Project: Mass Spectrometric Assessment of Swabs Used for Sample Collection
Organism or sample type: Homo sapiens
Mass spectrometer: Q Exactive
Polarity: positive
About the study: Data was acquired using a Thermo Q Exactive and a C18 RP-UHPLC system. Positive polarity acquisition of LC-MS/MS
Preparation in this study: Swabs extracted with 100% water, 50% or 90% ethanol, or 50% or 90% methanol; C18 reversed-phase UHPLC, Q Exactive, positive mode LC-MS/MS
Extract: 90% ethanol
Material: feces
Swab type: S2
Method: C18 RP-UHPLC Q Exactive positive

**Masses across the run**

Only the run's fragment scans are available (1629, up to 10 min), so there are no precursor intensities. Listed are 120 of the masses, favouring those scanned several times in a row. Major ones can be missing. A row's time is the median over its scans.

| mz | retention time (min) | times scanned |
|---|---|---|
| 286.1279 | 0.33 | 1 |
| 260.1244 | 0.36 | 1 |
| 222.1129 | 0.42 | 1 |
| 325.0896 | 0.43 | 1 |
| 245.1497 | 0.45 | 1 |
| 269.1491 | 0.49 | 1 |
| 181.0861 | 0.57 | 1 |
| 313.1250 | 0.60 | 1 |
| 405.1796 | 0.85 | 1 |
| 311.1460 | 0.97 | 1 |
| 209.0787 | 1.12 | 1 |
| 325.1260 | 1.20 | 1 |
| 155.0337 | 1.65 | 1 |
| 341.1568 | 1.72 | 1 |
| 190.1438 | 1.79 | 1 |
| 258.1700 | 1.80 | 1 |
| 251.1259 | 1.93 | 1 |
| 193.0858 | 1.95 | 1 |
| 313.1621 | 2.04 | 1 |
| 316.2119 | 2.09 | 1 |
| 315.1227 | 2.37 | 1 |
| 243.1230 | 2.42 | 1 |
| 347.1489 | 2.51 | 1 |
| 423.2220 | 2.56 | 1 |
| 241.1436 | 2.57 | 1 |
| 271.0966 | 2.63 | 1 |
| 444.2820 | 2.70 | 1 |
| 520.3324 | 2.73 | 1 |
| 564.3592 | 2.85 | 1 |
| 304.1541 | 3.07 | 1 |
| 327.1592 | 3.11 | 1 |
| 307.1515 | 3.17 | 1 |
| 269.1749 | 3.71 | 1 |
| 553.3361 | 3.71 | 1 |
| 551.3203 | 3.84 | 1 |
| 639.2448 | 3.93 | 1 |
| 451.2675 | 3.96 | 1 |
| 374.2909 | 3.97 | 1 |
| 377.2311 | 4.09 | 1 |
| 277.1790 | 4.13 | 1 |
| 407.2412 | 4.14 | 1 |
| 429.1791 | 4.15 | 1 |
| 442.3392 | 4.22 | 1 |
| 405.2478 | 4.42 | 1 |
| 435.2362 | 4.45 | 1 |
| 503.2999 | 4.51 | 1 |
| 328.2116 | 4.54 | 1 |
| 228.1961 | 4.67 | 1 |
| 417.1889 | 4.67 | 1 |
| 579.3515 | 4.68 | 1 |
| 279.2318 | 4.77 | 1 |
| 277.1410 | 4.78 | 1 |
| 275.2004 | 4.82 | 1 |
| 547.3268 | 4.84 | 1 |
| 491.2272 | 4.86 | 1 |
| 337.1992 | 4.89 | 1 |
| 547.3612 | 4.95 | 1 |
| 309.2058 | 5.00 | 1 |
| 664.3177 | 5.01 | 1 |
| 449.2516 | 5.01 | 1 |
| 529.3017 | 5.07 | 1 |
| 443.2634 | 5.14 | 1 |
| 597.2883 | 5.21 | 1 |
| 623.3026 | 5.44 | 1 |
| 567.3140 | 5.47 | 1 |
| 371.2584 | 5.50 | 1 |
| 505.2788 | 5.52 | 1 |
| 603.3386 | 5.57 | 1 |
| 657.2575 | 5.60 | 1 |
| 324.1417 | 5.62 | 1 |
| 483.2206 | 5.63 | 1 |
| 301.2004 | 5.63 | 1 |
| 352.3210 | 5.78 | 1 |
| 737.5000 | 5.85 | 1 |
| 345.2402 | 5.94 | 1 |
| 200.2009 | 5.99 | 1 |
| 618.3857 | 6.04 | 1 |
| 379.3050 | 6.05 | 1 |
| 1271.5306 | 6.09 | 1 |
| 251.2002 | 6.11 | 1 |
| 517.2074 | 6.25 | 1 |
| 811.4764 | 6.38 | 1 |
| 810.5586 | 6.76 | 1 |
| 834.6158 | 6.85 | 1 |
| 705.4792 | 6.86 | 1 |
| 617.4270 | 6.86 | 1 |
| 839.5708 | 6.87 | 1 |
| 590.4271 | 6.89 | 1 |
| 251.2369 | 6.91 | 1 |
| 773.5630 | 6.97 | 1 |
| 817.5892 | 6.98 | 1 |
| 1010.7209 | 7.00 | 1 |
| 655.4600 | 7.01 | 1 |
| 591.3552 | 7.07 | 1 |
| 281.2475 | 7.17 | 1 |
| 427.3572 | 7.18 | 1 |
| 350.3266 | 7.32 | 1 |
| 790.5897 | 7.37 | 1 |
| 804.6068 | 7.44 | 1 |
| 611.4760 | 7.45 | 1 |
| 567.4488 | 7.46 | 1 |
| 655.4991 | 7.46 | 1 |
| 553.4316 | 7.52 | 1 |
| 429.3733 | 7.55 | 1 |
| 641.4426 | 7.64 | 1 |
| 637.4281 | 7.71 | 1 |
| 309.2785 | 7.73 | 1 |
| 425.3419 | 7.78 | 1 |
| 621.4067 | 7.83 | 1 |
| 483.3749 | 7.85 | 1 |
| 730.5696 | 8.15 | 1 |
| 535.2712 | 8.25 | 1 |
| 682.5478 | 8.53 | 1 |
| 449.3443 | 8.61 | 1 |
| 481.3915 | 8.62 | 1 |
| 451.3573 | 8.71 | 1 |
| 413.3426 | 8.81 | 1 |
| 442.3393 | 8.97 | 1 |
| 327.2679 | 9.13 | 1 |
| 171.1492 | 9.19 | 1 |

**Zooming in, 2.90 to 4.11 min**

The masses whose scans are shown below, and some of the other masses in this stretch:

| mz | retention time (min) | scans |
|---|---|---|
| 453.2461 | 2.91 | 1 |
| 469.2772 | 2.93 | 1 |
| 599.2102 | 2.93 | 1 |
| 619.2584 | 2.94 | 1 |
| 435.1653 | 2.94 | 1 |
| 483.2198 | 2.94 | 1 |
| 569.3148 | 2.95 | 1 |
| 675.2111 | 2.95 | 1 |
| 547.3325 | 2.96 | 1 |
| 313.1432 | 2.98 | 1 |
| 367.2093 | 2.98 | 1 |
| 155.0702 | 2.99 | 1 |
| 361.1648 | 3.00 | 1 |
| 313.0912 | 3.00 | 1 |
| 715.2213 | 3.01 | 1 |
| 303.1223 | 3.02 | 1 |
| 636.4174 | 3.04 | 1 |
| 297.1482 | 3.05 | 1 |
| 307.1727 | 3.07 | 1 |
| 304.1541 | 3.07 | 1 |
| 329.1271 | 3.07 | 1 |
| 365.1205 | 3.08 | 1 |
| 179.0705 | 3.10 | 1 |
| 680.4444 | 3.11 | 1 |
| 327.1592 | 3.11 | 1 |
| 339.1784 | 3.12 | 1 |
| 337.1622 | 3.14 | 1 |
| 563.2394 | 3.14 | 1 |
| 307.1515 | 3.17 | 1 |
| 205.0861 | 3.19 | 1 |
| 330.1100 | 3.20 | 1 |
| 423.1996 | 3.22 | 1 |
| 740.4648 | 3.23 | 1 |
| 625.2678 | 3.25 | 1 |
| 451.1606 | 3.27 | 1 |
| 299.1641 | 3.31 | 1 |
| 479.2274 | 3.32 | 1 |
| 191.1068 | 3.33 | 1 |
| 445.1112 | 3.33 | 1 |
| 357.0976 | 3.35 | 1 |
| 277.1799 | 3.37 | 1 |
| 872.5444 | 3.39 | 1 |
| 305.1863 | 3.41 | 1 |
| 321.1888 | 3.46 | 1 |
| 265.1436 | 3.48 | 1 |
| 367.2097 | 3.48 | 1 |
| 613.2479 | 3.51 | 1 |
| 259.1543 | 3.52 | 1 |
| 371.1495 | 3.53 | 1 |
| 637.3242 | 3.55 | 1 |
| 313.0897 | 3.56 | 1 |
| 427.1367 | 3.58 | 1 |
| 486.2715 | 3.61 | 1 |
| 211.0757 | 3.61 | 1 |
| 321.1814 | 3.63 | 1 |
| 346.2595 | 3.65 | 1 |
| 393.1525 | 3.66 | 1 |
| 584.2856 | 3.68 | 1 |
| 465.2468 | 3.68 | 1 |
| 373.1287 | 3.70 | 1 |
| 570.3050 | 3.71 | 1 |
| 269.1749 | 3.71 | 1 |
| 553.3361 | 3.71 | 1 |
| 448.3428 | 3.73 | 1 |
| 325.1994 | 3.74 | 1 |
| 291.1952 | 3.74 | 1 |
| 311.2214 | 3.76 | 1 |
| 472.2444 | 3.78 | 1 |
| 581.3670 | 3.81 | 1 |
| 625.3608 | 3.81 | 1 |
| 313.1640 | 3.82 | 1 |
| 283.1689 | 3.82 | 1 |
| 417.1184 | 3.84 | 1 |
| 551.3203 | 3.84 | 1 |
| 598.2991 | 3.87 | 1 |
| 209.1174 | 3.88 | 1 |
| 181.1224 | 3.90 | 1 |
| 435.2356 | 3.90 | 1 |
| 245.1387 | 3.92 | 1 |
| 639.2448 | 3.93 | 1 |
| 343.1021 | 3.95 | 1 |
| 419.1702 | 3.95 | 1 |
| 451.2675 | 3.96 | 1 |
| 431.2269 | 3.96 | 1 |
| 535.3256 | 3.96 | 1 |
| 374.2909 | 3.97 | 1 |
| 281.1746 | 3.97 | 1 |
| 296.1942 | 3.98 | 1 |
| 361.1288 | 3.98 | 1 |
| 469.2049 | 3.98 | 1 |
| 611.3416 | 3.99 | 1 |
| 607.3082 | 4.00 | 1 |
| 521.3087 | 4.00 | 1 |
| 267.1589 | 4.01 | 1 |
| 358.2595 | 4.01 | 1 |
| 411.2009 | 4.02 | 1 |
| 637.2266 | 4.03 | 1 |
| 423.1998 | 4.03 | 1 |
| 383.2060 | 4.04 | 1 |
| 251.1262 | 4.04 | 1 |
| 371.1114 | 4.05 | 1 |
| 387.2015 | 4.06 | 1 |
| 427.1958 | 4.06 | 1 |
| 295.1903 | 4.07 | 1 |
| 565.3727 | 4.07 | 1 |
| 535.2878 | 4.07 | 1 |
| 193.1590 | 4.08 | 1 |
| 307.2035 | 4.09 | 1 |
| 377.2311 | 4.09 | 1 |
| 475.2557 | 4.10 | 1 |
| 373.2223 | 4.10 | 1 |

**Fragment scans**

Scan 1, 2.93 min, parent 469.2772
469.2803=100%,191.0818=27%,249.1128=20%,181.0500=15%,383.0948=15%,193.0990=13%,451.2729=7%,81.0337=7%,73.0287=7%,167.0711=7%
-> Low-mass fragments fit 167.0711 C9H11O3+, 81.0337 C5H5O+, 73.0287 C3H5O2+. No formula scored well. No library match.

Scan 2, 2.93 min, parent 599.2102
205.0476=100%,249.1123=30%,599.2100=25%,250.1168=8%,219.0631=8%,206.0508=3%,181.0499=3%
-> Ion C29H36NaO12+, likely [M+Na]+ of C29H36O12; structure open. Confidence 0.99.

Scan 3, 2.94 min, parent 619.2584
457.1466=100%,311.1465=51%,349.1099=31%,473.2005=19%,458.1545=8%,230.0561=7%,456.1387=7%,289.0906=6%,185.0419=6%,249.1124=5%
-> Precursor loses C6H10O4 to 473.2005. Ion C26H44NaO15+, likely [M+Na]+ of C26H44O15; structure open. Confidence 0.87.

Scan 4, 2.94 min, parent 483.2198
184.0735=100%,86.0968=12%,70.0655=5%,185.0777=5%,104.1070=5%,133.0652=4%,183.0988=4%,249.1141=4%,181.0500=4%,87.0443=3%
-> Low-mass fragments fit 86.0968 C5H12N+, 70.0655 C4H8N+. No formula scored well. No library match.

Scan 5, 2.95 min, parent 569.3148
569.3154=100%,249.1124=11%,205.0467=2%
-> Likely dodecaethylene glycol, OCCOCCOCCOCCOCCOCCOCCOCCOCCOCCOCCOCCO (C24H50O13, [M+Na]+). Confidence 0.78. Class: Organooxygen compounds. Another ion of the same compound would help confirm this.

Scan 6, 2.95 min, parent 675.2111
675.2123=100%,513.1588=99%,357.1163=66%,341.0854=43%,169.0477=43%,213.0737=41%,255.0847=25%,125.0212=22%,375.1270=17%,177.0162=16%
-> Peaks explained: 513.1588 C21H30NaO13+, 357.1163 C14H22NaO9+, 341.0854 C13H18NaO9+, 255.0847 C10H16NaO6+, 213.0737 C8H14NaO5+, 169.0477 C6H10NaO4+. Ion C27H40NaO18+, likely [M+Na]+ of C27H40O18; structure open. Confidence 0.99.

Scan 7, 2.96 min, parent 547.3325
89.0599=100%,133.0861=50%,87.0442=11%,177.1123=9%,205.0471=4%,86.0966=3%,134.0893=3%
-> Appears at about the same time as scan 5, and the two masses fit one molecule, C24H50O13, as [M+Na]+ there and [M+H]+ here. Likely dodecaethylene glycol, OCCOCCOCCOCCOCCOCCOCCOCCOCCOCCOCCOCCO or a close isomer (C24H50O13, [M+H]+). Confidence 0.82. Class: Organooxygen compounds.
Ranked candidates for C24H50O13 [M+H]+: dodecaethylene glycol, OCCOCCOCCOCCOCCOCCOCCOCCOCCOCCOCCOCCO: 0.42 | something else: 0.58

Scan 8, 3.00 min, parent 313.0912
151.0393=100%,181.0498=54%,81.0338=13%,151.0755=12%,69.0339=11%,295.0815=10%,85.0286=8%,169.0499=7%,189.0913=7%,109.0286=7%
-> Assigned product ions: 181.0498 C9H9O4+, 151.0393 C8H7O3+. The ion is C14H17O8+. Confidence 0.98.

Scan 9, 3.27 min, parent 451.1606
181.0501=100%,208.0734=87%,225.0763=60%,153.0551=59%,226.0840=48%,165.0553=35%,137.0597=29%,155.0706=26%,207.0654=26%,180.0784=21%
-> Assigned ions: 225.0763 C11H13O5+, 181.0501 C9H9O4+. The ion is C22H27O10+. Confidence 0.99. Class: Organooxygen compounds.

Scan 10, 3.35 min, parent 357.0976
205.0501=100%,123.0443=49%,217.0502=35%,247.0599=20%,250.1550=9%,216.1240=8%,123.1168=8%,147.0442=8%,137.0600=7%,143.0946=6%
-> Fragments: 247.0599 C13H11O5+, 217.0502 C12H9O4+, 205.0501 C11H9O4+, 123.0443 C7H7O2+. Ion C19H17O7+, likely [M+H]+ of C19H16O7; structure open. Confidence 0.95. Class: Flavonoids.

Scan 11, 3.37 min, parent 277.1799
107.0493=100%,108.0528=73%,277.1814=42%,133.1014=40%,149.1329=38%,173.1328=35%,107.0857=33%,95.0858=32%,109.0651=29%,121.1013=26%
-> Ion C17H25O3+, likely [M+H]+ of C17H24O3; structure open. Confidence 0.84.

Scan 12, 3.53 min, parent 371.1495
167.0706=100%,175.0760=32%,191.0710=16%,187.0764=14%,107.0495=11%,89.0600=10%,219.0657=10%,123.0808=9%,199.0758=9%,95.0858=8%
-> Best ion formula, uncertain: C21H23O6+. Confidence 0.81.

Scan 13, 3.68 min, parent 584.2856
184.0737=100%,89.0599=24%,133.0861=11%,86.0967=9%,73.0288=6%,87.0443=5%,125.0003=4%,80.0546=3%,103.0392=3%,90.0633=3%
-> Low-mass fragments fit 133.0861 C6H13O3+, 89.0599 C4H9O2+, 87.0443 C4H7O2+, 86.0967 C5H12N+, 73.0288 C3H5O2+. Commonly read as 89.0599 (polyethylene glycol unit), though other structures fit. Ranked ion formulas (unconfirmed): C32H42NO9+ 0.61. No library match.

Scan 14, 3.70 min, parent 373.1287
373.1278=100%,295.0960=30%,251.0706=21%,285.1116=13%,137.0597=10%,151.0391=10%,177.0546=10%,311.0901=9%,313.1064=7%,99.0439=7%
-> Best ion formula, uncertain: C20H21O7+. Confidence 0.66.

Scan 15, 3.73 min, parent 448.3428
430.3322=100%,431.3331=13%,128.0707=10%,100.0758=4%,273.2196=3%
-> Fragment formulas: 430.3322 C27H44NO3+, 128.0707 C6H10NO2+, 100.0758 C5H10NO+. The ion is C27H46NO4+. Confidence 1.00. Class: Steroids and steroid derivatives.

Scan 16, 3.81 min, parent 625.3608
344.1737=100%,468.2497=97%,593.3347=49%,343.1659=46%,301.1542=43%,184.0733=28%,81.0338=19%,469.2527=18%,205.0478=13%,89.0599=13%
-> Fragments: 593.3347 C33H45N4O6+, 468.2497 C26H34N3O5+, 343.1659 C19H23N2O4+, 301.1542 C17H21N2O3+. Ion C34H49N4O7+, likely [M+H]+ of C34H48N4O7; structure open. Confidence 0.94. Class: Tetrapyrroles and derivatives.

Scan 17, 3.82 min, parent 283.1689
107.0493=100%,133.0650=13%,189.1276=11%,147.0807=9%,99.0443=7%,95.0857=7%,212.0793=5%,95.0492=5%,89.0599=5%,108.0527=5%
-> The ion is C19H23O2+. Confidence 1.00.
Ranked candidates for C19H24O3 [M+H-H2O]+: Centrolobol, Oc1ccc(CCCCC(O)CCc2ccc(O)cc2)cc1: 0.10 | something else: 0.90

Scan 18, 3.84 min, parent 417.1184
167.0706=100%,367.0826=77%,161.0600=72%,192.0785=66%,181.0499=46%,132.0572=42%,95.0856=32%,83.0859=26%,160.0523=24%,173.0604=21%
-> [M+H]+ of C21H20O9; a weak lead is Cleomiscosin C, COc1cc(C2Oc3c(OC)cc4ccc(=O)oc4c3OC2CO)cc(OC)c1O or something close to it. Confidence 0.52.
Ranked candidates for C21H20O9 [M+H]+: Cleomiscosin C, COc1cc(C2Oc3c(OC)cc4ccc(=O)oc4c3OC2CO)cc(OC)c1O: 0.22 | Clemiscosin D, COc1cc(C2Oc3c(c(OC)cc4ccc(=O)oc34)OC2CO)cc(OC)c1O: 0.10 | Aleuritin, COc1cc(C2Oc3c(OC)cc4oc(=O)ccc4c3OC2CO)cc(OC)c1O: 0.04 | something else: 0.64

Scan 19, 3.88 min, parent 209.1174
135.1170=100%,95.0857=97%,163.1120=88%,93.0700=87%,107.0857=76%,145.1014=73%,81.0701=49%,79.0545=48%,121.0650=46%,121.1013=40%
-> Fragment formulas: 135.1170 C10H15+, 95.0857 C7H11+. Level 3: related to the [M+H]+ ion of Dihydroactinidiolide, CC1(C)CCCC2(C)OC(=O)C=C12, with +CO (+27.9949 Da). (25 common, 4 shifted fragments) Likely C12H16O3, observed as [M+H]+. The formula is firmer than the structure.

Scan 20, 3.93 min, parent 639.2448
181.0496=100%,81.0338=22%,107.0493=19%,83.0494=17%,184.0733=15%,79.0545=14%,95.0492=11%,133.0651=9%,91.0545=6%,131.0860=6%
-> Low-mass fragments fit 107.0493 C7H7O+, 95.0492 C6H7O+, 83.0494 C5H7O+, 81.0338 C5H5O+, 79.0545 C6H7+. Ranked ion formulas (unconfirmed): C34H39O12+ 0.45. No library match.

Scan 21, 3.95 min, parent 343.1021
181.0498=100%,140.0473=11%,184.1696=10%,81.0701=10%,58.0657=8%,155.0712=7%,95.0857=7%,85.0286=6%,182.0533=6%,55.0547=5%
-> The ion is C15H19O9+. Confidence 0.97.

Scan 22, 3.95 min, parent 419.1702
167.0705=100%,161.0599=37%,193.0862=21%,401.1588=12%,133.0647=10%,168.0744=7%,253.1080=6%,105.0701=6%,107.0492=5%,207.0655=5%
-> Ion C22H27O8+, likely [M+H]+ of C22H26O8; structure open. Confidence 0.96. Class: Furanoid lignans.
Ranked candidates for C22H26O8 [M+H]+: 3,4-bis[(4-hydroxy-3,5-dimethoxyphenyl)methyl]oxolan-2-one, COc1cc(CC2COC(=O)C2Cc2cc(OC)c(O)c(OC)c2)cc(OC)c1O (in silico): 0.11 | something else: 0.89

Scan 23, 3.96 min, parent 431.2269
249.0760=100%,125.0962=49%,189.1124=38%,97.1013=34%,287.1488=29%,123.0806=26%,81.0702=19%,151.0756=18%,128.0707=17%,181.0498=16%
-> Assigned ions: 287.1488 C14H23O6+, 189.1124 C9H17O4+, 125.0962 C8H13O+, 97.1013 C7H13+. The ion is C21H35O9+. Confidence 0.97.

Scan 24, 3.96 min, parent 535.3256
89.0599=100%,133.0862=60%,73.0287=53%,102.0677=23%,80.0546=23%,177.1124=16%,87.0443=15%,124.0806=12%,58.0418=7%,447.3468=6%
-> Low-mass fragments fit 133.0862 C6H13O3+, 89.0599 C4H9O2+, 87.0443 C4H7O2+, 73.0287 C3H5O2+. Commonly read as 133.0862 (polyethylene glycol unit), 89.0599 (polyethylene glycol unit), though other structures fit. Ranked ion formulas (unconfirmed): C30H47O8+ 0.53. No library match.

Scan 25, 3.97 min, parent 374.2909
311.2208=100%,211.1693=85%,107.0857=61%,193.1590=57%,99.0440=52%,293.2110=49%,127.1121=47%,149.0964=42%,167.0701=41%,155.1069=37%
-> Low-mass fragments fit 155.1069 C9H15O2+, 149.0964 C10H13O+, 127.1121 C8H15O+, 107.0857 C8H11+, 99.0440 C5H7O2+. No formula scored well. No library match.

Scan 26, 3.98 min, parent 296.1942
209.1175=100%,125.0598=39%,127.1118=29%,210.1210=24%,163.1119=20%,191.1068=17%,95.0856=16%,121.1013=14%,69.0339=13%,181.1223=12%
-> Low-mass fragments fit 127.1118 C8H15O+, 95.0856 C7H11+, 69.0339 C4H5O+. No formula scored well. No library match.

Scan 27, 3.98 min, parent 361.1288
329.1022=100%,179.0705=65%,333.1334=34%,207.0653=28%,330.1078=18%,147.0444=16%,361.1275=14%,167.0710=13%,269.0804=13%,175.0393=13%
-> Precursor loses CO to 333.1334, CH4O to 329.1022. Ion C19H21O7+, likely [M+H]+ of C19H20O7; structure open. Confidence 0.75.

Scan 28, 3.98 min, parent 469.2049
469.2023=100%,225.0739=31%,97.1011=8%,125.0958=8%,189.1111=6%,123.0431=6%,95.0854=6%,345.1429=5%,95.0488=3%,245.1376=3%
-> Low-mass fragments fit 97.1011 C7H13+, 95.0854 C7H11+. No formula scored well. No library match.

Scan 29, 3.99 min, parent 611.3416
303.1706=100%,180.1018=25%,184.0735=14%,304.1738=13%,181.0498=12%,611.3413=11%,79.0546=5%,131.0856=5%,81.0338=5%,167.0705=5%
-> Ion C33H47N4O7+, likely [M+H]+ of C33H46N4O7; structure open. A better scan would help confirm this. Confidence 0.74.

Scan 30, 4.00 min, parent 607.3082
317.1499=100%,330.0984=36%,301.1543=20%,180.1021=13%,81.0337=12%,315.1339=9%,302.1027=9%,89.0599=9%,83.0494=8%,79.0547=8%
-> Low-mass fragments fit 89.0599 C4H9O2+, 83.0494 C5H7O+, 81.0337 C5H5O+, 79.0547 C6H7+. No formula scored well. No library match.

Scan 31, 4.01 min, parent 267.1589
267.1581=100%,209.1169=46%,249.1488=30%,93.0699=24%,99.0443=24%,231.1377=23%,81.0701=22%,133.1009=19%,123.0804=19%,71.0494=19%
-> The ion is C15H23O4+. Confidence 1.00.

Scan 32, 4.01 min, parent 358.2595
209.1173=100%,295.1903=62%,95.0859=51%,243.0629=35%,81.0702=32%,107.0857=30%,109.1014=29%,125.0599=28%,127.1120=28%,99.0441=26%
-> Low-mass fragments fit 125.0599 C7H9O2+, 109.1014 C8H13+, 107.0857 C8H11+, 95.0859 C7H11+, 81.0702 C6H9+. Ranked ion formulas (unconfirmed): C19H36NO5+ 0.61. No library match.

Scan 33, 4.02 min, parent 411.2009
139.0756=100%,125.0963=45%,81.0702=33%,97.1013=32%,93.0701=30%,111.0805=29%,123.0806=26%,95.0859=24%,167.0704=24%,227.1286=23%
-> Best ion formula, uncertain: C21H31O8+. Confidence 0.81.

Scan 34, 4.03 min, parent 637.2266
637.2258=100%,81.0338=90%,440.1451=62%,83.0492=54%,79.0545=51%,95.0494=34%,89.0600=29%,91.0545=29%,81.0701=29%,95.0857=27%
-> Low-mass fragments fit 95.0494 C6H7O+, 89.0600 C4H9O2+, 83.0492 C5H7O+, 81.0338 C5H5O+, 79.0545 C6H7+. Commonly read as 89.0600 (polyethylene glycol unit), though other structures fit. Ranked ion formulas (unconfirmed): C32H38NaO12+ 0.14. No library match.

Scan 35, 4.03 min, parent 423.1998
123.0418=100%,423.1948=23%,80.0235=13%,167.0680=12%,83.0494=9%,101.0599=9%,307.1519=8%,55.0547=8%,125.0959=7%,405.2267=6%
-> Best ion formula, uncertain: C20H32NaO8+. Another ion of the same compound would help confirm this. Confidence 0.88.

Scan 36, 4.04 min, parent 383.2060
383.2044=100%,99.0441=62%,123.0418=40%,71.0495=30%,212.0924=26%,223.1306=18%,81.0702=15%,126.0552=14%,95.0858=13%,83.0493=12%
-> Low-mass fragments fit 126.0552 C6H8NO2+, 99.0441 C5H7O2+, 95.0858 C7H11+, 81.0702 C6H9+, 71.0495 C4H7O+. No formula scored well. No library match.

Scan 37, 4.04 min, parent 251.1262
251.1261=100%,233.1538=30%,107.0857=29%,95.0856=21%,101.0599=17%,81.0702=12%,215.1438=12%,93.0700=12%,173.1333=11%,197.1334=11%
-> Fragments: 107.0857 C8H11+, 101.0599 C5H9O2+, 95.0856 C7H11+, 93.0700 C7H9+, 81.0702 C6H9+. Best ion formula, uncertain: C12H20NaO4+. Confidence 0.59.

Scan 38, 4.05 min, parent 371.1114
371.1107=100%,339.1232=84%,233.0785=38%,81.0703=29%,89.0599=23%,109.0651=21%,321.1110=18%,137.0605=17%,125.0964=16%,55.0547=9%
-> Low-mass fragments fit 137.0605 C8H9O2+, 125.0964 C8H13O+, 109.0651 C7H9O+, 89.0599 C4H9O2+, 81.0703 C6H9+. Commonly read as 89.0599 (polyethylene glycol unit), though other structures fit. No formula scored well. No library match.

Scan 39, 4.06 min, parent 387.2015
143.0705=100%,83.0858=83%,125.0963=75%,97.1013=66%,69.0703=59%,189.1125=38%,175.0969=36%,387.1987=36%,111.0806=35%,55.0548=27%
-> Ion C19H31O8+, likely [M+H]+ of C19H30O8; structure open. Confidence 0.80.

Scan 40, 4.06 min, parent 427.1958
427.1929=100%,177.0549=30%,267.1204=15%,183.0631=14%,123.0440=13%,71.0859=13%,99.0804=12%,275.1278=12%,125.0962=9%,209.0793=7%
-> Best ion formula, uncertain: C19H32NaO9+. A better scan would help confirm this. Confidence 0.60.

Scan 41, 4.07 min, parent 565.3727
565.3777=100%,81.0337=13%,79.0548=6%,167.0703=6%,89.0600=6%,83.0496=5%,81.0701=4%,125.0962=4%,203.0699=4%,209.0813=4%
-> Low-mass fragments fit 89.0600 C4H9O2+, 83.0496 C5H7O+, 81.0701 C6H9+, 81.0337 C5H5O+, 79.0548 C6H7+. Commonly read as 89.0600 (polyethylene glycol unit), though other structures fit. No formula scored well. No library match.

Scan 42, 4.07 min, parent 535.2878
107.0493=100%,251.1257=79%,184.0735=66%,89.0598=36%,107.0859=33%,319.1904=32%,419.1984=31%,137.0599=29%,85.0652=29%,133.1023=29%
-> Low-mass fragments fit 107.0859 C8H11+, 107.0493 C7H7O+, 89.0598 C4H9O2+, 85.0652 C5H9O+. Commonly read as 89.0598 (polyethylene glycol unit), though other structures fit. No formula scored well. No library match.

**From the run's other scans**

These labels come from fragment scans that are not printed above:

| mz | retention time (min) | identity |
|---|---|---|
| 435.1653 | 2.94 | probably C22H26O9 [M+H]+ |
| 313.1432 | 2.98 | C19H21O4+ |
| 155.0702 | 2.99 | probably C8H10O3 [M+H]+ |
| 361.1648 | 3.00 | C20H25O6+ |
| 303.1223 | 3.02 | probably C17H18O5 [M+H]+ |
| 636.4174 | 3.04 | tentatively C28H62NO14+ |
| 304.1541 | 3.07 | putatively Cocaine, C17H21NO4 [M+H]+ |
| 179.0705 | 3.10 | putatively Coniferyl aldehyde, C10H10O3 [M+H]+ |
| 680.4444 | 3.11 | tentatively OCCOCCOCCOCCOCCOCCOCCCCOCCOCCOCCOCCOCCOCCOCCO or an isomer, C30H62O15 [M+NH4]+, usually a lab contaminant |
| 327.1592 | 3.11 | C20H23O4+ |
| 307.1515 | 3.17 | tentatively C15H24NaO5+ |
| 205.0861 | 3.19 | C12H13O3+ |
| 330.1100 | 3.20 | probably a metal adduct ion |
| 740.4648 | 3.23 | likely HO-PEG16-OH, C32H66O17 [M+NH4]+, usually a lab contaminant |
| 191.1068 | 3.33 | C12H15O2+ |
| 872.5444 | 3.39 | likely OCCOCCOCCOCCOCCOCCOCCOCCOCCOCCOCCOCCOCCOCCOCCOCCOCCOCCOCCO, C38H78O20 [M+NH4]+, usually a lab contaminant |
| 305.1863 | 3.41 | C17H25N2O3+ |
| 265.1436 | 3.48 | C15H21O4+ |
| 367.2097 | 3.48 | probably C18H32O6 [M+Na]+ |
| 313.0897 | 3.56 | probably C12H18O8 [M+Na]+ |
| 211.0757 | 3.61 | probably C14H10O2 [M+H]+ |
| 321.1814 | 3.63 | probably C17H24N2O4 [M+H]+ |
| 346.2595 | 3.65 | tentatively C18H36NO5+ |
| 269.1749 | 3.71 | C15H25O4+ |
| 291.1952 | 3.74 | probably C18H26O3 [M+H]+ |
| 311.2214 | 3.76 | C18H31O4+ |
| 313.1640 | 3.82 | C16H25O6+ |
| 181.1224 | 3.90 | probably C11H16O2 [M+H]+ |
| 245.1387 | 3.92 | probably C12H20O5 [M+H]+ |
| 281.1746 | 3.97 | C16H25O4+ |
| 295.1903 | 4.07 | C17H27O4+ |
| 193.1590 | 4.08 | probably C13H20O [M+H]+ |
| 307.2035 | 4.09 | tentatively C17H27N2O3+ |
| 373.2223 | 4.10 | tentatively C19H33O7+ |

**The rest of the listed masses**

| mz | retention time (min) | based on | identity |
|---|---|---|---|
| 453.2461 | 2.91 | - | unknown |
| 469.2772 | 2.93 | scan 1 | unknown |
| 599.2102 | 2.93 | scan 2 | probably C29H36O12 [M+Na]+ |
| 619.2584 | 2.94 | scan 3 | probably C26H44O15 [M+Na]+ |
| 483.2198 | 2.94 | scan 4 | unknown |
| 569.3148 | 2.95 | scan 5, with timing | probably [M+Na]+ of the molecule that gives 547.3325 (likely dodecaethylene glycol or an isomer), usually a lab contaminant |
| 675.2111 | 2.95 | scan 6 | probably C27H40O18 [M+Na]+ |
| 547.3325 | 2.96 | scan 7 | likely dodecaethylene glycol or an isomer, C24H50O13 [M+H]+, usually a lab contaminant |
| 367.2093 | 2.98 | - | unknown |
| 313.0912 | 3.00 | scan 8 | C14H17O8+ |
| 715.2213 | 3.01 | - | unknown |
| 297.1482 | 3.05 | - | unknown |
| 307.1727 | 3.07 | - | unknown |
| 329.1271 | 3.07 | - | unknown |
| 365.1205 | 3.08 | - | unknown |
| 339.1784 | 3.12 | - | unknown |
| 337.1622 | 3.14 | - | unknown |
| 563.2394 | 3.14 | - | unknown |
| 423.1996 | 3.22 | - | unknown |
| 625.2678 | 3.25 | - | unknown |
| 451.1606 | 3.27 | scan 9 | C22H27O10+ |
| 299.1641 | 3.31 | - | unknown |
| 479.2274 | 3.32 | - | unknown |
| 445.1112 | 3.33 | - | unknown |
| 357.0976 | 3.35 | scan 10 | probably C19H16O7 [M+H]+ |
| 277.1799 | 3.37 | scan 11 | probably C17H24O3 [M+H]+ |
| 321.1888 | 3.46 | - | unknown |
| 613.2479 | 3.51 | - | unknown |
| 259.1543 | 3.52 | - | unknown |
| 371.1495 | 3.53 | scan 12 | tentatively C21H23O6+ |
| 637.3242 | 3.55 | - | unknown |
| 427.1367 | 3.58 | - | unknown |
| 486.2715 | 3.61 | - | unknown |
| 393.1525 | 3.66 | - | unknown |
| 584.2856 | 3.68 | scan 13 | unknown |
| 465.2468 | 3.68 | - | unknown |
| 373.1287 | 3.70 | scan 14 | tentatively C20H21O7+ |
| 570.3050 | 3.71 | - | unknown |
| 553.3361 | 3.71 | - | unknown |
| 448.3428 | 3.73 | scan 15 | C27H46NO4+ |
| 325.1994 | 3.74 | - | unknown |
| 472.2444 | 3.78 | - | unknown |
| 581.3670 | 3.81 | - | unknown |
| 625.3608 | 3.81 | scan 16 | probably C34H48N4O7 [M+H]+ |
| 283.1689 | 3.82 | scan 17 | C19H23O2+ |
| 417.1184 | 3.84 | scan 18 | tentatively Cleomiscosin C or an isomer, C21H20O9 [M+H]+ |
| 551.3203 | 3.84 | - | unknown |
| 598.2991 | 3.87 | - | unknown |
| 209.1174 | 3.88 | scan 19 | probably C12H16O3 [M+H]+ |
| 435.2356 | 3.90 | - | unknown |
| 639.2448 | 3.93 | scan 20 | unknown |
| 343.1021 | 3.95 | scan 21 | C15H19O9+ |
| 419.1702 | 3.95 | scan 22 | probably C22H26O8 [M+H]+ |
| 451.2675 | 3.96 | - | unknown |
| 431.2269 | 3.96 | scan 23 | C21H35O9+ |
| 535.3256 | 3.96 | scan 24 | unknown |
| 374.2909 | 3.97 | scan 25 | unknown |
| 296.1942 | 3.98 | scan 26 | unknown |
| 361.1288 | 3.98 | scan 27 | probably C19H20O7 [M+H]+ |
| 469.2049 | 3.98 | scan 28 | unknown |
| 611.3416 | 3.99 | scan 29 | probably C33H46N4O7 [M+H]+ |
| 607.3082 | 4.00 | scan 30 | unknown |
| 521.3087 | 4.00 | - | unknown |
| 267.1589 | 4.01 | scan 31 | C15H23O4+ |
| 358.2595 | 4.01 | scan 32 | unknown |
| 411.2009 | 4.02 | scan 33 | tentatively C21H31O8+ |
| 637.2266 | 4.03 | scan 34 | unknown |
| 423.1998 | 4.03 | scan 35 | tentatively C20H32NaO8+ |
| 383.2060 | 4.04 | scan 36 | unknown |
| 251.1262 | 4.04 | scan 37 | tentatively C12H20NaO4+ |
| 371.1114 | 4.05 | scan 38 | unknown |
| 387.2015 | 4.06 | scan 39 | probably C19H30O8 [M+H]+ |
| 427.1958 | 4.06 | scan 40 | tentatively C19H32NaO9+ |
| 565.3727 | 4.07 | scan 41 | unknown |
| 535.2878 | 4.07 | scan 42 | unknown |
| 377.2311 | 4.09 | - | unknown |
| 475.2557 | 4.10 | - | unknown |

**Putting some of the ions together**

- At 2.96 min, 2 masses probably come from one molecule, likely dodecaethylene glycol or an isomer (C24H50O13), usually a lab contaminant: 547.3325 [M+H]+ and 569.3148 [M+Na]+.